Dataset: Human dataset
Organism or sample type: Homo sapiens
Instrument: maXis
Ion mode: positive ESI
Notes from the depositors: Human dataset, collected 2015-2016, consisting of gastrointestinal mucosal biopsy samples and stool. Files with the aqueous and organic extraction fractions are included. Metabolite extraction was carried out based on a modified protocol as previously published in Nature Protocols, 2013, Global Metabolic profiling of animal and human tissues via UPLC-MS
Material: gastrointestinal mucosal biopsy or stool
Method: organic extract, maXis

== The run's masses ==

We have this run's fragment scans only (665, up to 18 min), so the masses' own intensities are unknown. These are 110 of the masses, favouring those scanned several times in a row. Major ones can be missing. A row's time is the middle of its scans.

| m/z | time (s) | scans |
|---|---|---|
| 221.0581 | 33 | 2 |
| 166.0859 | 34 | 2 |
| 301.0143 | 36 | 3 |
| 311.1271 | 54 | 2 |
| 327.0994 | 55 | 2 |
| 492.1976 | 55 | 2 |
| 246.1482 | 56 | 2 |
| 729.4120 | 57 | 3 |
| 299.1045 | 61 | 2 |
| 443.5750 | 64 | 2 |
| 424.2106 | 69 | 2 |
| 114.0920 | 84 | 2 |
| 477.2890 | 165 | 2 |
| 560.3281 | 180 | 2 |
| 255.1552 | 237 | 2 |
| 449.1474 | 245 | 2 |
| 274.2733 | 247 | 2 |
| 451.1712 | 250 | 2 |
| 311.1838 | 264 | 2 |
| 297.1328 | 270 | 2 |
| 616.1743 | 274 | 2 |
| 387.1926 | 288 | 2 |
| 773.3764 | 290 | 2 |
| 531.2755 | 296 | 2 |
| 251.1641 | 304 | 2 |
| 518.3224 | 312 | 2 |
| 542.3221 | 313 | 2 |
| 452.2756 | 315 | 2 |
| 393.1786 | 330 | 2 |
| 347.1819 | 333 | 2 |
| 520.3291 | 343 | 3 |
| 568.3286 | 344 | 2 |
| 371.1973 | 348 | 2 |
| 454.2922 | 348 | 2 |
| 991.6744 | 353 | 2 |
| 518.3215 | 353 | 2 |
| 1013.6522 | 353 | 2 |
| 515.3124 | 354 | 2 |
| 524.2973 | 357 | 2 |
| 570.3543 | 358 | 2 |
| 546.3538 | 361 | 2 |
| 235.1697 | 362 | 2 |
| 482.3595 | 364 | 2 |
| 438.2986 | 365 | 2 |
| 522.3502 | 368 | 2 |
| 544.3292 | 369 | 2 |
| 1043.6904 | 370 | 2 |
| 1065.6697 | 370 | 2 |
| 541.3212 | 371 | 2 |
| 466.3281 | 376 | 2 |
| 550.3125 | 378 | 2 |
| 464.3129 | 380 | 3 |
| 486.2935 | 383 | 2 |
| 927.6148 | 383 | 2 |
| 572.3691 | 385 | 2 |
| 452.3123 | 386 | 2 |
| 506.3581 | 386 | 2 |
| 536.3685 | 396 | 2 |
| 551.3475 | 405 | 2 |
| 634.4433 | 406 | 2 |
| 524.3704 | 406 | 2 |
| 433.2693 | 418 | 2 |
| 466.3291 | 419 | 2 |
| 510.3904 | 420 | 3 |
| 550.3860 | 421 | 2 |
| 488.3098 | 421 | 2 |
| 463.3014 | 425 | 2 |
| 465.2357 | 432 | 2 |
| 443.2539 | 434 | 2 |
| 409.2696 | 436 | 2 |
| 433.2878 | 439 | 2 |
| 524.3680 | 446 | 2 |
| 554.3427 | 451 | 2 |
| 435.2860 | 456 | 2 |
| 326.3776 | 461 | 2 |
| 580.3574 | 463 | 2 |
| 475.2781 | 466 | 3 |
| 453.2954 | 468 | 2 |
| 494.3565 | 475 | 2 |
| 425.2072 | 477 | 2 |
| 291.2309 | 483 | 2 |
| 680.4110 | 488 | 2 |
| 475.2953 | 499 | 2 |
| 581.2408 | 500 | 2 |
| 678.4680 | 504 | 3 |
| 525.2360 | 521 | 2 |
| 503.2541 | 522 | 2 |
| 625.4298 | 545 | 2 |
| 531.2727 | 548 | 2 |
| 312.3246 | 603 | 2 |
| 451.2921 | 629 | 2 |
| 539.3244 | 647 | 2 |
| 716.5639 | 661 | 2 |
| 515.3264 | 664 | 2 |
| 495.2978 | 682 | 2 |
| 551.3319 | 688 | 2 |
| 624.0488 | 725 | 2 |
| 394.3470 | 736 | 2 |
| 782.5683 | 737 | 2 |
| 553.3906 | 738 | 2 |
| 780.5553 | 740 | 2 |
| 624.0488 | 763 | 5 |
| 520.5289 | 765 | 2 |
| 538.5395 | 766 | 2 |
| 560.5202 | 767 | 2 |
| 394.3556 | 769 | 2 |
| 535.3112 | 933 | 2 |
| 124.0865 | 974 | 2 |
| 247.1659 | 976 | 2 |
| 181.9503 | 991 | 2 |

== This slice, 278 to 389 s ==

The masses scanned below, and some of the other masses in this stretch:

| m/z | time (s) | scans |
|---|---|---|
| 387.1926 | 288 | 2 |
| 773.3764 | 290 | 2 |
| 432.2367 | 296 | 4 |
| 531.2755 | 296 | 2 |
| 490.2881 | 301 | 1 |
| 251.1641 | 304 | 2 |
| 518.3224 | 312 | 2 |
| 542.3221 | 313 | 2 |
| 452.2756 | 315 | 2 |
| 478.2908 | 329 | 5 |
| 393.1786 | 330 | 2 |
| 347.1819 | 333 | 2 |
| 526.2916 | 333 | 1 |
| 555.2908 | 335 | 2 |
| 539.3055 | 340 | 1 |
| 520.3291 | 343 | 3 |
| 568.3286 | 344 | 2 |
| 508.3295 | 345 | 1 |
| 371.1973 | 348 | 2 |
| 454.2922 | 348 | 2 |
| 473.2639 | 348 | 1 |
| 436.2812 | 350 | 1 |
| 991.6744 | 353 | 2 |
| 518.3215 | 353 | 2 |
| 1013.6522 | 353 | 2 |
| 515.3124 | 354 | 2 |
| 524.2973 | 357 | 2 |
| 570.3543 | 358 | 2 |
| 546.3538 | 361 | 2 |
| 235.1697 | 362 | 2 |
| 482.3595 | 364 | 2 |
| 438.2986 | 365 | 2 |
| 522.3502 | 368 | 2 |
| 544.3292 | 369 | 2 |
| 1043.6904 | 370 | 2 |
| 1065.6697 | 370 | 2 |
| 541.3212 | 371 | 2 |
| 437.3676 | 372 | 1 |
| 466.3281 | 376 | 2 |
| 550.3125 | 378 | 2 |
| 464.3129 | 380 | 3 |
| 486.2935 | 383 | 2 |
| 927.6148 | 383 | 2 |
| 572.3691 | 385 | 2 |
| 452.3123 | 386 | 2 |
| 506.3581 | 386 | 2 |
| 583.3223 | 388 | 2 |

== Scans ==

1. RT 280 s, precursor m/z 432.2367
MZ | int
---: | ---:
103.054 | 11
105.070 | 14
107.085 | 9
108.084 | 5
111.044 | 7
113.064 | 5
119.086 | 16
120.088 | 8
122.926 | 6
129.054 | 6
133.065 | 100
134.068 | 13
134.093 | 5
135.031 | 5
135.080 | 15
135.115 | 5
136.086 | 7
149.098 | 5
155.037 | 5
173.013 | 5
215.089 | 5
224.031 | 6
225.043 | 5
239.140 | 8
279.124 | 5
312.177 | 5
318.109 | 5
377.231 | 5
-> Ion C24H34NO6+, likely [M+NH4]+ of C24H30O6; structure open. A better scan would help confirm this. Estimated probability 0.91.
Annotated peaks:
377.231: C22H33O5+
135.080: C9H11O+
133.065: C9H9O+
129.054: C6H9O3+
119.086: C9H11+
111.044: C6H7O2+
107.085: C8H11+
105.070: C8H9+
103.054: C8H7+
Ranked candidates for C24H30O6 [M+NH4]+:
Dimethyldibenzylidene sorbitol, Cc1ccc(C2OC3COC(c4ccc(C)c(C)c4)OC3C(C(O)CO)O2)cc1C (0.20)
Cc1ccc(C2OCC(C(O)C(O)C3COC(c4ccc(C)c(C)c4)O3)O2)cc1C (0.06)
CCc1ccc(C2OC3COC(c4ccc(CC)cc4)OC3C(C(O)CO)O2)cc1 (0.06)
Cc1cc(C)cc(C2OC3COC(c4cc(C)cc(C)c4)OC3C(C(O)CO)O2)c1 (0.05)
not listed (0.63)

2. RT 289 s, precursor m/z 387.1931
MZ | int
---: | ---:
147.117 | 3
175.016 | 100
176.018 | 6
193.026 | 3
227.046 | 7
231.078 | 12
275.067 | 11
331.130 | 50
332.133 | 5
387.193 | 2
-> Tentative composition C19H32O6P+. Estimated probability 0.66.
Annotated peaks:
387.193: C19H32O6P+ precursor
331.130: C15H24O6P+
275.067: C11H16O6P+
231.078: C10H16O4P+
227.046: C10H12O4P+
175.016: C6H8O4P+
Ranked candidates for C19H31O6P [M+H]+:
CC(C)(C)c1ccc(OP2(=O)OCC(CO)(CO)CO2)c(C(C)(C)C)c1 (in silico) (0.18)
not listed (0.82)

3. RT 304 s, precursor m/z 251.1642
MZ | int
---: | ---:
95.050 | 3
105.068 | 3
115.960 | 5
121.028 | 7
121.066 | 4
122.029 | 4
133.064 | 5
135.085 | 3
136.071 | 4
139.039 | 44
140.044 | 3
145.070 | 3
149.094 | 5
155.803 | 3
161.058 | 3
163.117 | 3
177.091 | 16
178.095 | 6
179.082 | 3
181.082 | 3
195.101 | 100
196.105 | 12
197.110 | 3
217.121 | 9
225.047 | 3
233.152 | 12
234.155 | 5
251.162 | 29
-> Tentatively 3,5-Di-Tert-Butyl-4-Hydroxybenzoic Acid, CC(C)(C)c1cc(C(=O)O)cc(C(C)(C)C)c1O (C15H22O3, [M+H]+). Estimated probability 0.70. Class: Benzene and substituted derivatives.
Annotated peaks:
251.162: C15H23O3+ precursor
233.152: C15H21O2+
217.121: C14H17O2+
195.101: C11H15O3+
177.091: C11H13O2+
139.039: C7H7O3+
133.064: C9H9O+
121.028: C7H5O2+
Ranked candidates for C15H22O3 [M+H]+:
3,5-Di-Tert-Butyl-4-Hydroxybenzoic Acid, CC(C)(C)c1cc(C(=O)O)cc(C(C)(C)C)c1O (0.70)
not listed (0.30)

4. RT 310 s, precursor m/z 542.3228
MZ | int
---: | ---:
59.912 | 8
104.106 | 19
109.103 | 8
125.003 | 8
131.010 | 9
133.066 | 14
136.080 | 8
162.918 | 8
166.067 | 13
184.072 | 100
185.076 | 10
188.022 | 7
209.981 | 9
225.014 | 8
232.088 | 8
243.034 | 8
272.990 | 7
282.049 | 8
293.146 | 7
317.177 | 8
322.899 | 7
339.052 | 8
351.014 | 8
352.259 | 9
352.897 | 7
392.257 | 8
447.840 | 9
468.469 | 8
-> Fragments are those of a lysophosphatidylcholine. Mass fits LPC 20:5, C28H48NO7P, as [M+H]+.
Annotated peaks:
352.259: C17H39NO4P+
225.014: C6H10O7P+
209.981: C4H5NO7P+
184.072: C5H15NO4P+
131.010: CH8O5P+
104.106: C5H14NO+

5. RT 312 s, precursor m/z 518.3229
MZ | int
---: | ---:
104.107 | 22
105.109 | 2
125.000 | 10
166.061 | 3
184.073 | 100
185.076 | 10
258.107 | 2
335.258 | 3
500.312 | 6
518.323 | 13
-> Level 3: LPC 18:3 | C26H48NO7P | [M+H]+.
Annotated peaks:
518.323: C26H49NO7P+ precursor
500.312: C26H47NO6P+
184.073: C5H15NO4P+
125.000: C2H6O4P+
104.107: C5H14NO+

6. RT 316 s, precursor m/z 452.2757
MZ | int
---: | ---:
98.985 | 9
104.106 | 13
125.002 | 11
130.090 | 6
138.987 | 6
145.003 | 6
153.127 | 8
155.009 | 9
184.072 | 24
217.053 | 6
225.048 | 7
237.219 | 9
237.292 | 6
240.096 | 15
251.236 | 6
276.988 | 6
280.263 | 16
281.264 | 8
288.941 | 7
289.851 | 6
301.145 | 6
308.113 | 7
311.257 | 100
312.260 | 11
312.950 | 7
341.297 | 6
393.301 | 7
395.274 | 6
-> The ion is C21H43NO7P+. Estimated probability 1.00. Class: Glycerophospholipids.
Annotated peaks:
311.257: C19H35O3+
280.263: C18H34NO+
251.236: C17H31O+
237.219: C16H29O+
153.127: C10H17O+
104.106: C5H14NO+
98.985: H4O4P+

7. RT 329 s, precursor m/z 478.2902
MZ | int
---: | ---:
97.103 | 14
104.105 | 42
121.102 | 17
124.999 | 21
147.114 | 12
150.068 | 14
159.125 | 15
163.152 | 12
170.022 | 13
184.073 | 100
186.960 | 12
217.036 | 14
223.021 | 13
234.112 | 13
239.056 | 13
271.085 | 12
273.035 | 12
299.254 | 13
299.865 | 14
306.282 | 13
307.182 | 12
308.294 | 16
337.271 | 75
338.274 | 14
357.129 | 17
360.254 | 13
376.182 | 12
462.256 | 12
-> Tentative composition C23H45NO7P+.

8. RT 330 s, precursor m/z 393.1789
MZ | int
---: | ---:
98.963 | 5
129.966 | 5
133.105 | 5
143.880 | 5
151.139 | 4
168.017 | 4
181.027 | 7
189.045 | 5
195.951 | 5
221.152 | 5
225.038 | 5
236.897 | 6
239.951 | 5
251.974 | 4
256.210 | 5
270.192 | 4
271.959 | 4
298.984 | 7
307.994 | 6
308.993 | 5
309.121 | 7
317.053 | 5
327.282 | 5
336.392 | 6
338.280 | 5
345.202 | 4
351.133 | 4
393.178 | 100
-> Tentative composition C21H26N2NaO4+. Another ion of the same compound would help confirm this.

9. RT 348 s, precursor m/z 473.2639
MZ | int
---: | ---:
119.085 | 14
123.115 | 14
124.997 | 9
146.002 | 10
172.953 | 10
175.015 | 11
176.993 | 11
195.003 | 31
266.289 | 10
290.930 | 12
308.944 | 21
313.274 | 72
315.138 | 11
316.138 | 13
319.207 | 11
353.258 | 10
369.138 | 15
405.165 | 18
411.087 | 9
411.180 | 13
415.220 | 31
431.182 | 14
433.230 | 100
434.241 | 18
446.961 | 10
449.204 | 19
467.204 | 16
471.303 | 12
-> Fragments with one fitting formula: 119.085 C9H11+.

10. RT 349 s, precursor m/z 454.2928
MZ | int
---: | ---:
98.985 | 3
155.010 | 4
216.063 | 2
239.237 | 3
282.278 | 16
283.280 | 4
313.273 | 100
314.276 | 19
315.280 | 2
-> Level 3: LPE 16:0 | C21H44NO7P | [M+H]+. Branching and the place of the chain on the backbone are not determined.
Annotated peaks:
313.273: C19H37O3+
282.278: C18H36NO+

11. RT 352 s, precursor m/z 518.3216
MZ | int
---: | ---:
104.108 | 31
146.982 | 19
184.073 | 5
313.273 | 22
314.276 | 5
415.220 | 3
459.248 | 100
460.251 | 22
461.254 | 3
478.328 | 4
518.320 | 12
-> [M+Na]+ of LPC 16:0, C24H50NO7P. Estimated probability 0.96.
Annotated peaks:
518.320: C24H50NNaO7P+ precursor
459.248: C21H41NaO7P+
313.273: C19H37O3+
146.982: C2H5NaO4P+
104.108: C5H14NO+

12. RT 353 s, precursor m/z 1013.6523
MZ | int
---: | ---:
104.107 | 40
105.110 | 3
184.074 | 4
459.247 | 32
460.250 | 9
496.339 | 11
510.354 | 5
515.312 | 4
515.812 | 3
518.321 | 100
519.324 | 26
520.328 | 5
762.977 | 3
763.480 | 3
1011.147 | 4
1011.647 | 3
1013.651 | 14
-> Comes out with scan 11, and the two masses fit one molecule, C24H50NO7P, as [M+Na]+ there and [2M+Na]+ here. The ion is then C48H100N2NaO14P2+.
Annotated peaks:
104.107: C5H14NO+

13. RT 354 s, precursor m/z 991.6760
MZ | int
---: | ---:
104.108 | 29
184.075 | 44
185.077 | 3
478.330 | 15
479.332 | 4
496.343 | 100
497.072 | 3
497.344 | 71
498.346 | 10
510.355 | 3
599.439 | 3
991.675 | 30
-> Appears at about the same time as scan 11, and the two masses fit one molecule, C24H50NO7P, as [M+Na]+ there and [2M+H]+ here. That would make the ion C48H101N2O14P2+.
Annotated peaks:
991.675: C48H101N2O14P2+ precursor
184.075: C12H10NO+

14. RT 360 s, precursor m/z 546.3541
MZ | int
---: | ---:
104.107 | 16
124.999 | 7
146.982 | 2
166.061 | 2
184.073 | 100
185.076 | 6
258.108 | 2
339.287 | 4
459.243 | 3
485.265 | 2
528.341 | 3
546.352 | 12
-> Ion C28H53NO7P+, likely [M+H]+ of C28H52NO7P; structure open. Estimated probability 0.99. Class: Glycerophospholipids.
Annotated peaks:
546.352: C28H53NO7P+ precursor
339.287: C21H39O3+
184.073: C5H15NO4P+
124.999: C2H6O4P+
104.107: C5H14NO+

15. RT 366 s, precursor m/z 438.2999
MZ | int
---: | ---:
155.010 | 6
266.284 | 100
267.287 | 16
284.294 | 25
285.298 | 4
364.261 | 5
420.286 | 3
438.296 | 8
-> C21H44NO6P, seen as [M+H]+: LPE O-16:1. (ether lysophosphatidylethanolamine).
Annotated peaks:
438.296: C21H45NO6P+ precursor
420.286: C21H43NO5P+
364.261: C18H39NO4P+
284.294: C18H38NO+
266.284: C18H36N+
155.010: C3H8O5P+

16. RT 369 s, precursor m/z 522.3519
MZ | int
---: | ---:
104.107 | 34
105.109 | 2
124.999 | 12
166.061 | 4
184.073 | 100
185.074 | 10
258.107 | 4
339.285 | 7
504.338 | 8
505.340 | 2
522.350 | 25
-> Lipid: LPC 18:1 (C26H52NO7P, [M+H]+). Double-bond position and branching are not determined.
Annotated peaks:
522.350: C26H53NO7P+ precursor
184.073: C5H15NO4P+
124.999: C2H6O4P+
104.107: C5H14NO+

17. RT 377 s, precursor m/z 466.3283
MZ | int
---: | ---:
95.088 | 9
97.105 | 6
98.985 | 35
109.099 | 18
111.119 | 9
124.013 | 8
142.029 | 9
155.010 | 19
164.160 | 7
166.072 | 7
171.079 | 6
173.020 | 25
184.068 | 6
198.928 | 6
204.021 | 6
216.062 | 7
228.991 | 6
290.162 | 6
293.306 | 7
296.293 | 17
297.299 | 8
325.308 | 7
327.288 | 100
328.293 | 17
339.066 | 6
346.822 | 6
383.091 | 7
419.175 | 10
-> The ion is C23H49NO6P+. Estimated probability 0.96.
Annotated peaks:
327.288: C20H39O3+
325.308: C21H41O2+
296.293: C19H38NO+
216.062: C5H15NO6P+
173.020: C3H10O6P+
171.079: C5H16O4P+
155.010: C3H8O5P+
98.985: H4O4P+

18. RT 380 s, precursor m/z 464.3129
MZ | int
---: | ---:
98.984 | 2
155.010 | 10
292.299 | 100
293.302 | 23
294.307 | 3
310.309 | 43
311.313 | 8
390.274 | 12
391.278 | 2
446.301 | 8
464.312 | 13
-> [M+H]+ of LPE O-18:2, C23H46NO6P; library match, given at the level the spectrum supports. The chain is known only by its carbons and double bonds. Compound class: ether lysophosphatidylethanolamine.
Annotated peaks:
464.312: C23H47NO6P+ precursor
446.301: C23H45NO5P+
390.274: C20H41NO4P+
310.309: C20H40NO+
292.299: C20H38N+
155.010: C3H8O5P+

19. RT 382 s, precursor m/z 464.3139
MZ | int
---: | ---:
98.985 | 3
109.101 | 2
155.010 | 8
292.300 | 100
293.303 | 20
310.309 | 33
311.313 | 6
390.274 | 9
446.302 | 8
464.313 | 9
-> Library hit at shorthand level: LPE O-18:2 | C23H46NO6P | [M+H]+. Compound class: ether lysophosphatidylethanolamine.
Annotated peaks:
464.313: C23H47NO6P+ precursor
446.302: C23H45NO5P+
390.274: C20H41NO4P+
310.309: C20H40NO+
292.300: C20H38N+
155.010: C3H8O5P+

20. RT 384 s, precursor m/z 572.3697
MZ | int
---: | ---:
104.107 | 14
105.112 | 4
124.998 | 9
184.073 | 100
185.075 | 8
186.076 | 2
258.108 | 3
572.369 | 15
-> Fragments are those of a lysophosphatidylcholine. Mass fits LPC 22:4, C30H54NO7P, as [M+H]+. The chain is known only by its carbons and double bonds.
Annotated peaks:
572.369: C30H55NO7P+ precursor
184.073: C5H15NO4P+
104.107: C5H14NO+

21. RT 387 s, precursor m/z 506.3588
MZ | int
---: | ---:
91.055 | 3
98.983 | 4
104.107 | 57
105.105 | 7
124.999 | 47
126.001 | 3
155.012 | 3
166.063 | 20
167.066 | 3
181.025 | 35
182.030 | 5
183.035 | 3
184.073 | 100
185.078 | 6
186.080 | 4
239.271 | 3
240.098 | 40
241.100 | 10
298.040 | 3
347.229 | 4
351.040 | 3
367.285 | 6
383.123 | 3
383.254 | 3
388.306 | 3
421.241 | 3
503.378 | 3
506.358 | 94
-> [M+H]+ of LPC O-18:2, C26H52NO6P. Estimated probability 0.91.
Annotated peaks:
506.358: C26H53NO6P+ precursor
240.098: C8H19NO5P+
184.073: C5H15NO4P+
181.025: C5H10O5P+
166.063: C5H13NO3P+
124.999: C2H6O4P+
104.107: C5H14NO+

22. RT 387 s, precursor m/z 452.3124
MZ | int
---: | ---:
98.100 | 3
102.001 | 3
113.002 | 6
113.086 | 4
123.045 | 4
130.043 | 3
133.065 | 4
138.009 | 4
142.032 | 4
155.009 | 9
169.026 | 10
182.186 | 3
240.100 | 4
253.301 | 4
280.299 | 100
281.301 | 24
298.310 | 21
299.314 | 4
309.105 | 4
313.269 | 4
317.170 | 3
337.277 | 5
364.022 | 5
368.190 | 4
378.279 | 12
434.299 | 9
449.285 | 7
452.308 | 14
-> Ion C22H47NO6P+, likely [M+H]+ of C22H46NO6P; structure open. Estimated probability 0.92. Class: Glycerophospholipids.
Annotated peaks:
452.308: C22H47NO6P+ precursor
298.310: C19H40NO+
280.299: C19H38N+
169.026: C4H10O5P+
155.009: C3H8O5P+
133.065: C9H9O+

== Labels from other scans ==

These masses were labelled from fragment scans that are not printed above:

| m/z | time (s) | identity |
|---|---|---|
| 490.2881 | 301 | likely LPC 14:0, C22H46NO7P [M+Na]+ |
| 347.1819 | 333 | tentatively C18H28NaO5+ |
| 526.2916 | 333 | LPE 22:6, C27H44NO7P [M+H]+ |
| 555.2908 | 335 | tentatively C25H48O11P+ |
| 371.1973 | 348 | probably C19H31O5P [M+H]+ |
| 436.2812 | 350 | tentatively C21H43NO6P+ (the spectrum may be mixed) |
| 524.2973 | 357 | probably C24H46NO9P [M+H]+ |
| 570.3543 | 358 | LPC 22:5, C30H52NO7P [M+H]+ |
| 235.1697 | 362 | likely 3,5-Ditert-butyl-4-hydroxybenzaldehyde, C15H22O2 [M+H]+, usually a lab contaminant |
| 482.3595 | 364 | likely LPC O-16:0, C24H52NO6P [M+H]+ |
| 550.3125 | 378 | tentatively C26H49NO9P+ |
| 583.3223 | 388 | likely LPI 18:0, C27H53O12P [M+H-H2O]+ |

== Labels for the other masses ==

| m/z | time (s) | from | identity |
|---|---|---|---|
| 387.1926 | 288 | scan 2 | tentatively C19H32O6P+ |
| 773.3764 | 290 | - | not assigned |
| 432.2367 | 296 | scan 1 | probably C24H30O6 [M+NH4]+ |
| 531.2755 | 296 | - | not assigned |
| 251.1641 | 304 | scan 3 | tentatively 3,5-Di-Tert-Butyl-4-Hydroxybenzoic Acid, C15H22O3 [M+H]+, usually a lab contaminant |
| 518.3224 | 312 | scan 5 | LPC 18:3, C26H48NO7P [M+H]+ |
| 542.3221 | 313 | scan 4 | LPC 20:5, C28H48NO7P [M+H]+ |
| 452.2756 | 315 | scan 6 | C21H43NO7P+ |
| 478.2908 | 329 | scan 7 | tentatively C23H45NO7P+ |
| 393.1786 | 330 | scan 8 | tentatively C21H26N2NaO4+ |
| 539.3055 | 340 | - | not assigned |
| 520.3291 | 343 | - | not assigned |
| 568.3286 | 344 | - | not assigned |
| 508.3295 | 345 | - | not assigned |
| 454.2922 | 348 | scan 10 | LPE 16:0, C21H44NO7P [M+H]+ |
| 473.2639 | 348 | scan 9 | not assigned |
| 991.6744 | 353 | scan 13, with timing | probably [2M+H]+ of the molecule that gives 518.3215 (LPC 16:0) |
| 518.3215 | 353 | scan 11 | LPC 16:0, C24H50NO7P [M+Na]+ |
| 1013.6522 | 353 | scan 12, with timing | probably [2M+Na]+ of the molecule that gives 518.3215 (LPC 16:0) |
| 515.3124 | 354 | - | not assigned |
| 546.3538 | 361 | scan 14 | probably C28H52NO7P [M+H]+ |
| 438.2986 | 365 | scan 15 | putatively LPE O-16:1, C21H44NO6P [M+H]+ |
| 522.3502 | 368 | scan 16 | LPC 18:1, C26H52NO7P [M+H]+ |
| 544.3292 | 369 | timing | probably [M+Na]+ of the molecule that gives 522.3502 (LPC 18:1) |
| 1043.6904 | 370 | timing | probably [2M+H]+ of the molecule that gives 522.3502 (LPC 18:1) |
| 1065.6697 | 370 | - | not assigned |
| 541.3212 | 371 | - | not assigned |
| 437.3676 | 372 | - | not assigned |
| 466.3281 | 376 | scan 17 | C23H49NO6P+ |
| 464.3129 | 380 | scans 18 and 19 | putatively LPE O-18:2, C23H46NO6P [M+H]+ |
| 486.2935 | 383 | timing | probably [M+Na]+ of the molecule that gives 464.3129 (putatively LPE O-18:2) |
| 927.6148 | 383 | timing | probably [2M+H]+ of the molecule that gives 464.3129 (putatively LPE O-18:2) |
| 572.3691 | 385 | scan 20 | LPC 22:4, C30H54NO7P [M+H]+ |
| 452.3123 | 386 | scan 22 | probably C22H46NO6P [M+H]+ |
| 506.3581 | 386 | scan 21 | LPC O-18:2, C26H52NO6P [M+H]+ |

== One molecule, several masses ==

- At 353 s, 3 masses probably come from one molecule, LPC 16:0 (C24H50NO7P): 518.3215 [M+Na]+, 991.6744 [2M+H]+ and 1013.6522 [2M+Na]+.
- At 368 s, 3 masses probably come from one molecule, LPC 18:1 (C26H52NO7P): 522.3502 [M+H]+, 544.3292 [M+Na]+ and 1043.6904 [2M+H]+.
- At 380 s, 3 masses probably come from one molecule, putatively LPE O-18:2 (C23H46NO6P): 464.3129 [M+H]+, 486.2935 [M+Na]+ and 927.6148 [2M+H]+.